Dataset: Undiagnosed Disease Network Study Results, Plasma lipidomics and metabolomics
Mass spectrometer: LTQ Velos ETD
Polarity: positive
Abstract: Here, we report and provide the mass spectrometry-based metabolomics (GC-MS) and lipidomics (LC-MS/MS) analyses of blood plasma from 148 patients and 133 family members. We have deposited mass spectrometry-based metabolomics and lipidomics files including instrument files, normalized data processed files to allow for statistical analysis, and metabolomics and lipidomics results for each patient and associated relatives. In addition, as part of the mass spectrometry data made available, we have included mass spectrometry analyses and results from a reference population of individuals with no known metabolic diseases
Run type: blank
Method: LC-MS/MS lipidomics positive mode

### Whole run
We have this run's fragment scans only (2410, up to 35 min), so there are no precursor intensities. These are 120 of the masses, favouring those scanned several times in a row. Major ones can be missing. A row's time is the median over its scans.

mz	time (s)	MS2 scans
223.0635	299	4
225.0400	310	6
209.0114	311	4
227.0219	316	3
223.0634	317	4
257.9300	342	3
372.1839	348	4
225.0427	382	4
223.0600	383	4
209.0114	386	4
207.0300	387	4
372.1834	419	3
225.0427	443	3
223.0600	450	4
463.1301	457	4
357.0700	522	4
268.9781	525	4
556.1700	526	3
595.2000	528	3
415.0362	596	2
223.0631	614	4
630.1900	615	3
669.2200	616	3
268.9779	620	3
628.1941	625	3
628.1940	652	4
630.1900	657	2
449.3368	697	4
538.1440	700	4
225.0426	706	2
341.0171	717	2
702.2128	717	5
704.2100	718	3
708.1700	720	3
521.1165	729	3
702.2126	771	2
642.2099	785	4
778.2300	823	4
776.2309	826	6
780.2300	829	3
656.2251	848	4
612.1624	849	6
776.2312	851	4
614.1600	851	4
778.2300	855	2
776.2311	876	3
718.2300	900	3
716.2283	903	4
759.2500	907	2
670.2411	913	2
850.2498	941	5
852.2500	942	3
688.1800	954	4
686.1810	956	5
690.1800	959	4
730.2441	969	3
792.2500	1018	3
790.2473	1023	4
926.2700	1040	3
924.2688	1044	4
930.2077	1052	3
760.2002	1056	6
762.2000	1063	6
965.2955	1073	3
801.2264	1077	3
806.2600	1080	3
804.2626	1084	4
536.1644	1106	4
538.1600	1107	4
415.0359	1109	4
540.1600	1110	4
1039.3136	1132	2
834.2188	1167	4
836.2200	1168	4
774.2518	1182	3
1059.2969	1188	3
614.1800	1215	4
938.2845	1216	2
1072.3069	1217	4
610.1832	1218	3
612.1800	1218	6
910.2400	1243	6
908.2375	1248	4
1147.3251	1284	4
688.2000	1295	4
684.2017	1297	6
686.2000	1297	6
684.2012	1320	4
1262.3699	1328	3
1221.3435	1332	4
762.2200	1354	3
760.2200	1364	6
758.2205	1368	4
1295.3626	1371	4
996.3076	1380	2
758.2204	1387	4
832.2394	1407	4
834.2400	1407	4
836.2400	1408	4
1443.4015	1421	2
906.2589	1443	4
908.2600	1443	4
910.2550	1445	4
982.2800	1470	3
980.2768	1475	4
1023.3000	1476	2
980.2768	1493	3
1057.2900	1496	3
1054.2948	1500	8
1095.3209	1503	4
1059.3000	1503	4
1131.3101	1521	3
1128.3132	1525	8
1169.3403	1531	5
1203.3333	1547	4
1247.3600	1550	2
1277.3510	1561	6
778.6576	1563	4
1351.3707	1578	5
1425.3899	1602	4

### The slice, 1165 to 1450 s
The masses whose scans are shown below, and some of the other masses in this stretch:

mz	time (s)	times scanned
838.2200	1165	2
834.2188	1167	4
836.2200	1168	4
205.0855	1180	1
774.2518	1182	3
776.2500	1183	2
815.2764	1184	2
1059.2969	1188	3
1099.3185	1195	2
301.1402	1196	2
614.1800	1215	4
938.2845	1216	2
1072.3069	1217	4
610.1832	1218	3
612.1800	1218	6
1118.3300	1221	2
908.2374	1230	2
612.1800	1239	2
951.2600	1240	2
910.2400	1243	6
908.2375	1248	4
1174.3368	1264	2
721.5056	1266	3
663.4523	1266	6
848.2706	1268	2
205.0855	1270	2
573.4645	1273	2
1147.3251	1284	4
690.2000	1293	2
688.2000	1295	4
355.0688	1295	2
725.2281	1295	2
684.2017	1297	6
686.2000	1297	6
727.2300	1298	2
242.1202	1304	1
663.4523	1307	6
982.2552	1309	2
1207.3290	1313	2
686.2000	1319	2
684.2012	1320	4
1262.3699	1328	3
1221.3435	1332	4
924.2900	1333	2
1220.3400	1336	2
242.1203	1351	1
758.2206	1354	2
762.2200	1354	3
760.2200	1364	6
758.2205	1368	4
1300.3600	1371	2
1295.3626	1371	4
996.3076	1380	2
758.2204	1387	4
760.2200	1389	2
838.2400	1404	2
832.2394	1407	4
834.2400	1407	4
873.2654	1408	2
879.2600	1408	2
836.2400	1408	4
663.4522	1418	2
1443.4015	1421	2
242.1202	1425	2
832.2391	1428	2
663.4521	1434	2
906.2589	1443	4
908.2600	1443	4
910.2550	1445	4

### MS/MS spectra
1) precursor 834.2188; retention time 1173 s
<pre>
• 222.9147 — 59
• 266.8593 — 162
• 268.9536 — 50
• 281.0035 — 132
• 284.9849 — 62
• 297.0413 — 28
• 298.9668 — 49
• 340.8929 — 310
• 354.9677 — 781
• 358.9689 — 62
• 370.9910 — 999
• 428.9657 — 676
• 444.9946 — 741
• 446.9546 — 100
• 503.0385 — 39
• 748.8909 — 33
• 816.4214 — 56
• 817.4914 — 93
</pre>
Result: Reads as siloxane background ion. A better scan would help confirm this.

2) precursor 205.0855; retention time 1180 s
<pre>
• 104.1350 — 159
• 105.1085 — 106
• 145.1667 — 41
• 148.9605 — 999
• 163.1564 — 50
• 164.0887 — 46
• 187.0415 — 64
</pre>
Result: Ion formula probably C12H13O3+. A better scan would help confirm this. Some main peaks are unassigned, so the spectrum may be mixed.

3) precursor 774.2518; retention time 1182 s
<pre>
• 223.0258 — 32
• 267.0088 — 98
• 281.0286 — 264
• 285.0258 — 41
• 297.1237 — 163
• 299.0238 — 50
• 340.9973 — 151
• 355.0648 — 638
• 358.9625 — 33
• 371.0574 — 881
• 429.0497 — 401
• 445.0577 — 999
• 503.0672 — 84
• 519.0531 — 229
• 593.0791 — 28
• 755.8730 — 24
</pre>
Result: Reads as siloxane background ion. A better scan would help confirm this.

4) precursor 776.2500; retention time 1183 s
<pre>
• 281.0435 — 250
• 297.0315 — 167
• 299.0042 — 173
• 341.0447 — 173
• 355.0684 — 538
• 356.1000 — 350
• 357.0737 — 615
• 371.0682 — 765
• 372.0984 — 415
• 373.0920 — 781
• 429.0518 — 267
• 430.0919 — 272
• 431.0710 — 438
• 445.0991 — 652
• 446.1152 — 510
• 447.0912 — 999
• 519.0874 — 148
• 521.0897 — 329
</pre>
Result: Reads as siloxane background ion. A better scan would help confirm this.

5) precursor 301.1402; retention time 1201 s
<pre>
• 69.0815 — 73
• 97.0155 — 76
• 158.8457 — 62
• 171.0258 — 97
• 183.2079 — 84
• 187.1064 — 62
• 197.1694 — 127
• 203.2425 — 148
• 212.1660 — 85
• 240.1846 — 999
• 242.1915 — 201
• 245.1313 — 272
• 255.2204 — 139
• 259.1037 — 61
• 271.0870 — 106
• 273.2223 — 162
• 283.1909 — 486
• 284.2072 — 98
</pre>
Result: Composition C16H22NaO4+; not identified further. This ion alone may not settle the call.

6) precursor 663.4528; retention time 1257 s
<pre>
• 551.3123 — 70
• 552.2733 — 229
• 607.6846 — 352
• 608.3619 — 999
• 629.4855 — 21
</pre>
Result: Composition C42H64O4P+; not identified further. A better scan would help confirm this. Some main peaks are unassigned, so the spectrum may be mixed.

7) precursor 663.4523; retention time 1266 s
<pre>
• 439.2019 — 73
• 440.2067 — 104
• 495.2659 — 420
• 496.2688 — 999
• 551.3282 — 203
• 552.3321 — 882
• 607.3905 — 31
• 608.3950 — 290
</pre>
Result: Likely Tris(2,4-di-tert-butylphenyl)phosphate, CC(C)(C)c1ccc(OP(=O)(Oc2ccc(C(C)(C)C)cc2C(C)(C)C)Oc2ccc(C(C)(C)C)cc2C(C)(C)C)c(C(C)(C)C)c1 (C42H63O4P, [M+H]+). Class: Organic phosphoric acids and derivatives.
Structure candidates for C42H63O4P [M+H]+, most likely first: Tris(2,4-di-tert-butylphenyl)phosphate, CC(C)(C)c1ccc(OP(=O)(Oc2ccc(C(C)(C)C)cc2C(C)(C)C)Oc2ccc(C(C)(C)C)cc2C(C)(C)C)c(C(C)(C)C)c1, p=0.82; none of these, p=0.18
Annotated peaks: 439.2019: C26H32O4P+; 495.2659: C30H40O4P+; 551.3282: C34H48O4P+; 552.3321: C34H49O4P+•; 608.3950: C38H57O4P+•

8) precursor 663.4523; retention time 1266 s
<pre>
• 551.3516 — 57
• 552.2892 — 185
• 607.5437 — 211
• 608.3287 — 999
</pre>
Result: Composition C42H64O4P+; not identified further. A better scan would help confirm this. Some main peaks are unassigned, so the spectrum may be mixed.

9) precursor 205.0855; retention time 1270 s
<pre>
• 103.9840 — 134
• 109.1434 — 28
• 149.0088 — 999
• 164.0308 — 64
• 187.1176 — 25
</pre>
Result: Ion formula probably C12H13O3+. Some main peaks are unassigned, so the spectrum may be mixed.

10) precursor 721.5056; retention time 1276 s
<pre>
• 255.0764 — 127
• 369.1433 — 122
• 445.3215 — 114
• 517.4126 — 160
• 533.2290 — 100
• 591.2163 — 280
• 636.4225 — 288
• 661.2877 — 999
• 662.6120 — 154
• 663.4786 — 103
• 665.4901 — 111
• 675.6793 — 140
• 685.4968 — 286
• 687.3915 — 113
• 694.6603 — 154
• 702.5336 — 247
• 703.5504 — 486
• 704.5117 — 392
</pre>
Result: Ion formula probably C38H73O12+. A better scan would help confirm this.

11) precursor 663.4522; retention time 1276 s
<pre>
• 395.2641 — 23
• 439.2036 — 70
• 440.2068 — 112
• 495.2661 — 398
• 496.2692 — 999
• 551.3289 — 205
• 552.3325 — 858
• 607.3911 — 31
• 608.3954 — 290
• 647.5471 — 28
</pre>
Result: Likely Tris(2,4-di-tert-butylphenyl)phosphate, CC(C)(C)c1ccc(OP(=O)(Oc2ccc(C(C)(C)C)cc2C(C)(C)C)Oc2ccc(C(C)(C)C)cc2C(C)(C)C)c(C(C)(C)C)c1 (C42H63O4P, [M+H]+). Class: Organic phosphoric acids and derivatives.
Structure candidates for C42H63O4P [M+H]+, most likely first: Tris(2,4-di-tert-butylphenyl)phosphate, CC(C)(C)c1ccc(OP(=O)(Oc2ccc(C(C)(C)C)cc2C(C)(C)C)Oc2ccc(C(C)(C)C)cc2C(C)(C)C)c(C(C)(C)C)c1, p=0.82; none of these, p=0.18
Annotated peaks: 439.2036: C26H32O4P+; 495.2661: C30H40O4P+; 551.3289: C34H48O4P+; 552.3325: C34H49O4P+•; 608.3954: C38H57O4P+•

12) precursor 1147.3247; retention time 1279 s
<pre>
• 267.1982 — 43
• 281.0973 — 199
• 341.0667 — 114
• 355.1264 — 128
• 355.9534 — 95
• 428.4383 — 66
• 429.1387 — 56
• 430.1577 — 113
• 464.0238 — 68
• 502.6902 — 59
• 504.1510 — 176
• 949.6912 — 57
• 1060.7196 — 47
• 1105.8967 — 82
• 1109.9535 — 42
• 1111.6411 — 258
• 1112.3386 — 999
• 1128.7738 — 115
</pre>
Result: Ion formula probably C54H60NaO26+.
Annotated peaks: 281.0973: C21H13O+

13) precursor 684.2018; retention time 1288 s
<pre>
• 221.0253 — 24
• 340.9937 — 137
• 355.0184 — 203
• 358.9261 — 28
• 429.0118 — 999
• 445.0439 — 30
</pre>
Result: Reads as siloxane background ion. A better scan would help confirm this.

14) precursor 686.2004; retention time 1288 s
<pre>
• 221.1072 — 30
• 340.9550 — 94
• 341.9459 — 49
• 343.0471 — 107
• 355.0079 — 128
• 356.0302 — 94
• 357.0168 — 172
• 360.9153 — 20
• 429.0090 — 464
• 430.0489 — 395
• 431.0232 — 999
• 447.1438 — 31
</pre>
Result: Reads as siloxane background ion. A better scan would help confirm this.

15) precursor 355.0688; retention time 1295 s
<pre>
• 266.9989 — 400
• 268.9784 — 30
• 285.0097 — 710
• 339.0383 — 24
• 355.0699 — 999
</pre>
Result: Reads as siloxane background ion.

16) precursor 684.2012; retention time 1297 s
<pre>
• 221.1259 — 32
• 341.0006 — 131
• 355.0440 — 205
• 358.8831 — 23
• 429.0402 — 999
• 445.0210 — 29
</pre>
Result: Reads as siloxane background ion. A better scan would help confirm this.

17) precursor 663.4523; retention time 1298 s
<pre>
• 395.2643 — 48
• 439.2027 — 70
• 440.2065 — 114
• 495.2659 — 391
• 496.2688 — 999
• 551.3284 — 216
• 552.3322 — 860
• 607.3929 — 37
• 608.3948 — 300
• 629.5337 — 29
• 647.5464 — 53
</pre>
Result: Composition C42H64O4P+; not identified further. Class: Organic phosphoric acids and derivatives.
Annotated peaks: 439.2027: C26H32O4P+; 495.2659: C30H40O4P+; 551.3284: C34H48O4P+; 552.3322: C34H49O4P+•; 608.3948: C38H57O4P+•

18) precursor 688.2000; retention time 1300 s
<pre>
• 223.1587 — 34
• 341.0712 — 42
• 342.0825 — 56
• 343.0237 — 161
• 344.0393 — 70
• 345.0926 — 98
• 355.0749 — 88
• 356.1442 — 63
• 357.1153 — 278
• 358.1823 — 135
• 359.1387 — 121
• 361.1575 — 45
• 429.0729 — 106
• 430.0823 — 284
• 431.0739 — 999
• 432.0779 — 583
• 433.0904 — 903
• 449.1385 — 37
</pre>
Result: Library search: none. Candidate ion formulas, none certain: C36H34NO13+, score 0.21.

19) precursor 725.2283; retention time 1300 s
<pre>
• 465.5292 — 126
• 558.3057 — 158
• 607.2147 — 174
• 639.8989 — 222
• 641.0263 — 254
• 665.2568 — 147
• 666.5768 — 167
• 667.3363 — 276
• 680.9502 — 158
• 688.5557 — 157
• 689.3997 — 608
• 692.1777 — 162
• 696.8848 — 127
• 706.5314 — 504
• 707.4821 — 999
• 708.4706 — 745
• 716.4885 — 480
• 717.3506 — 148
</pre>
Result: Ion formula probably C33H41O18+. A better scan would help confirm this. Some main peaks are unassigned, so the spectrum may be mixed.

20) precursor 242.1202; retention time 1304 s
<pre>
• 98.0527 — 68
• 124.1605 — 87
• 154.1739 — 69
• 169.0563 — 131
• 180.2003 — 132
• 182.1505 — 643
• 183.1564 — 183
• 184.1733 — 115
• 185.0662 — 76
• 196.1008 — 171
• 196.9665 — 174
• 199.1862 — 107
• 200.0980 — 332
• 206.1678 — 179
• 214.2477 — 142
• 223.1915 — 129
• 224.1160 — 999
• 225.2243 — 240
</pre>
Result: Ion formula probably C12H20NO2S+. A better scan would help confirm this. Some main peaks are unassigned, so the spectrum may be mixed.

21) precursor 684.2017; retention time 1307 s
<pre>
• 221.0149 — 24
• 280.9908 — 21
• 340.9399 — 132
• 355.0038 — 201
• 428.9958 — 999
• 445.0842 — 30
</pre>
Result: Reads as siloxane background ion. A better scan would help confirm this.

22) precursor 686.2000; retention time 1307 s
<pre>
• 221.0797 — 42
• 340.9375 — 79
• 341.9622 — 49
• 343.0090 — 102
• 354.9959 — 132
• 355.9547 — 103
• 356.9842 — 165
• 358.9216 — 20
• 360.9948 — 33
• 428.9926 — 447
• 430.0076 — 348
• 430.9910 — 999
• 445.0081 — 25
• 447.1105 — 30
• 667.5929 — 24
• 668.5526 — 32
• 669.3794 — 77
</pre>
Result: Reads as siloxane background ion. A better scan would help confirm this.

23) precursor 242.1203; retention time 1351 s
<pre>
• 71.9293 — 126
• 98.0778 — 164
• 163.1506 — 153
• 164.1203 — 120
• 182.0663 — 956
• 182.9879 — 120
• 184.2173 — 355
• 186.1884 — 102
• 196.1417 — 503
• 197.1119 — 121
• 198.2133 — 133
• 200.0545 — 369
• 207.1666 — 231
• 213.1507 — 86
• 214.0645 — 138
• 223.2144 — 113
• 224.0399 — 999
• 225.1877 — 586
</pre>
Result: Ion formula probably C12H20NO2S+. A better scan would help confirm this. Some main peaks are unassigned, so the spectrum may be mixed.

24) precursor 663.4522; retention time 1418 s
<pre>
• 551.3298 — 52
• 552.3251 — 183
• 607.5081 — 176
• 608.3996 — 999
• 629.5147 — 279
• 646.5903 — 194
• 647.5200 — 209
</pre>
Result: Composition C42H64O4P+; not identified further. A better scan would help confirm this. Some main peaks are unassigned, so the spectrum may be mixed.

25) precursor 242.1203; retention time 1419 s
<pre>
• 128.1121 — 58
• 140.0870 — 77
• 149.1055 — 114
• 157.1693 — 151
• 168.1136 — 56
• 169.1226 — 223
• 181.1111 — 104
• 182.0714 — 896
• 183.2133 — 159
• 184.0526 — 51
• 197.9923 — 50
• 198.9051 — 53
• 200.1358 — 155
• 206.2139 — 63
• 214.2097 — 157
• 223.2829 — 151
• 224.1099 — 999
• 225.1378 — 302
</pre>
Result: Ion formula probably C12H20NO2S+. Some main peaks are unassigned, so the spectrum may be mixed.

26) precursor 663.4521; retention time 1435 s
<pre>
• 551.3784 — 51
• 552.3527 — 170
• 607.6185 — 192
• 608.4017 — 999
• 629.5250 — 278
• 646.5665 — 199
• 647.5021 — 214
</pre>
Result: Composition C42H64O4P+; not identified further. A better scan would help confirm this. Some main peaks are unassigned, so the spectrum may be mixed.

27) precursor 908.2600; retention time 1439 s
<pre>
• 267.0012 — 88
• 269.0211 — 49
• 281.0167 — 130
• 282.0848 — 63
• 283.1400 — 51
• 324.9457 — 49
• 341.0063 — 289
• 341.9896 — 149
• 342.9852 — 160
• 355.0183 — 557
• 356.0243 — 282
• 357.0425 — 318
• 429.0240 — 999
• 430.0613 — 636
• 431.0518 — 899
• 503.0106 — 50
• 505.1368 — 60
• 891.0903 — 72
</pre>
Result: Reads as siloxane background ion. A better scan would help confirm this.

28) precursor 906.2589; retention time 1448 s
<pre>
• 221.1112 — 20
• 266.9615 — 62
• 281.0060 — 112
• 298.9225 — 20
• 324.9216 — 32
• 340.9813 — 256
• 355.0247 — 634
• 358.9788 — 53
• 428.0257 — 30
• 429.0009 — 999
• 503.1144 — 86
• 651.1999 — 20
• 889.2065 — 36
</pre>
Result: Reads as siloxane background ion. A better scan would help confirm this.

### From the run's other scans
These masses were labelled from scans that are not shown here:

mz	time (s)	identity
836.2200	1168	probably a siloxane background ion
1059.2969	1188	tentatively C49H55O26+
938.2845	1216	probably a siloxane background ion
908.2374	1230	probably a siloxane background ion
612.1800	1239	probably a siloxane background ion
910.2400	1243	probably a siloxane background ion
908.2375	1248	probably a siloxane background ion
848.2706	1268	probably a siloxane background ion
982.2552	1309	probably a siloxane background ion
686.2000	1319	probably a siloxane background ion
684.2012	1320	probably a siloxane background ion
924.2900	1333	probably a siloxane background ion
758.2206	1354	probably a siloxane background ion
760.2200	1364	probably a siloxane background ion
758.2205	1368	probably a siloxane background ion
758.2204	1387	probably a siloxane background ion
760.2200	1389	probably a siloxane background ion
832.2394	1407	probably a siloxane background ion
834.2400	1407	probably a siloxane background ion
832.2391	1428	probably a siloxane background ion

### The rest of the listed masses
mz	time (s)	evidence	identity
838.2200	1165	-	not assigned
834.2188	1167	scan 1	probably a siloxane background ion
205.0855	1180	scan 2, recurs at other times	tentatively C12H13O3+ (the spectrum may be mixed) (perhaps background, or a peak's tail)
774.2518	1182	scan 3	probably a siloxane background ion
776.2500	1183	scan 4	probably a siloxane background ion
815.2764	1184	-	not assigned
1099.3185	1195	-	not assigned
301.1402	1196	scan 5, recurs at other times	probably C16H22NaO4+ (perhaps background, or a peak's tail)
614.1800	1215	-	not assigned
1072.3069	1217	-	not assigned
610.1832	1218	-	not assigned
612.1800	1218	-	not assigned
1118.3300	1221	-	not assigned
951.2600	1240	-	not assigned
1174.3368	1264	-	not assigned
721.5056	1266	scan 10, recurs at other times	tentatively C38H73O12+ (perhaps background, or a peak's tail)
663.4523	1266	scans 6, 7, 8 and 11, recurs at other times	likely Tris(2,4-di-tert-butylphenyl)phosphate, C42H63O4P [M+H]+, usually a lab contaminant (perhaps background, or a peak's tail)
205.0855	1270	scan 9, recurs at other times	tentatively C12H13O3+ (the spectrum may be mixed) (perhaps background, or a peak's tail)
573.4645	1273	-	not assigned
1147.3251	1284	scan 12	tentatively C54H60NaO26+
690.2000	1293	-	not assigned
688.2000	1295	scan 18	not assigned
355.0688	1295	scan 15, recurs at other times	probably a siloxane background ion (perhaps background, or a peak's tail)
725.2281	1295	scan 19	tentatively C33H41O18+ (the spectrum may be mixed)
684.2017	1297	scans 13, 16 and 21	probably a siloxane background ion
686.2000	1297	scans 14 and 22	probably a siloxane background ion
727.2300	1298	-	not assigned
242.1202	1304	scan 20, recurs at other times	tentatively C12H20NO2S+ (the spectrum may be mixed) (perhaps background, or a peak's tail)
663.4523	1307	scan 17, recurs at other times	C42H64O4P+ (perhaps background, or a peak's tail)
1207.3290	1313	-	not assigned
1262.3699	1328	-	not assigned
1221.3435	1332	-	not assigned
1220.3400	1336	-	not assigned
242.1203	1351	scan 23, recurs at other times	tentatively C12H20NO2S+ (the spectrum may be mixed) (perhaps background, or a peak's tail)
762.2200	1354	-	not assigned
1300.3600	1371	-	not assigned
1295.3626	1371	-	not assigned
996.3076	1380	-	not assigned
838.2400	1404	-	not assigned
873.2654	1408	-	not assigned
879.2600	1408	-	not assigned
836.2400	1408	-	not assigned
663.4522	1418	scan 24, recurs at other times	probably C42H64O4P+ (the spectrum may be mixed) (perhaps background, or a peak's tail)
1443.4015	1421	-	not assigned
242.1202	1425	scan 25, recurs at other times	tentatively C12H20NO2S+ (the spectrum may be mixed) (perhaps background, or a peak's tail)
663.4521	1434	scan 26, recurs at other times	probably C42H64O4P+ (the spectrum may be mixed) (perhaps background, or a peak's tail)
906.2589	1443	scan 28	probably a siloxane background ion
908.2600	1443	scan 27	probably a siloxane background ion
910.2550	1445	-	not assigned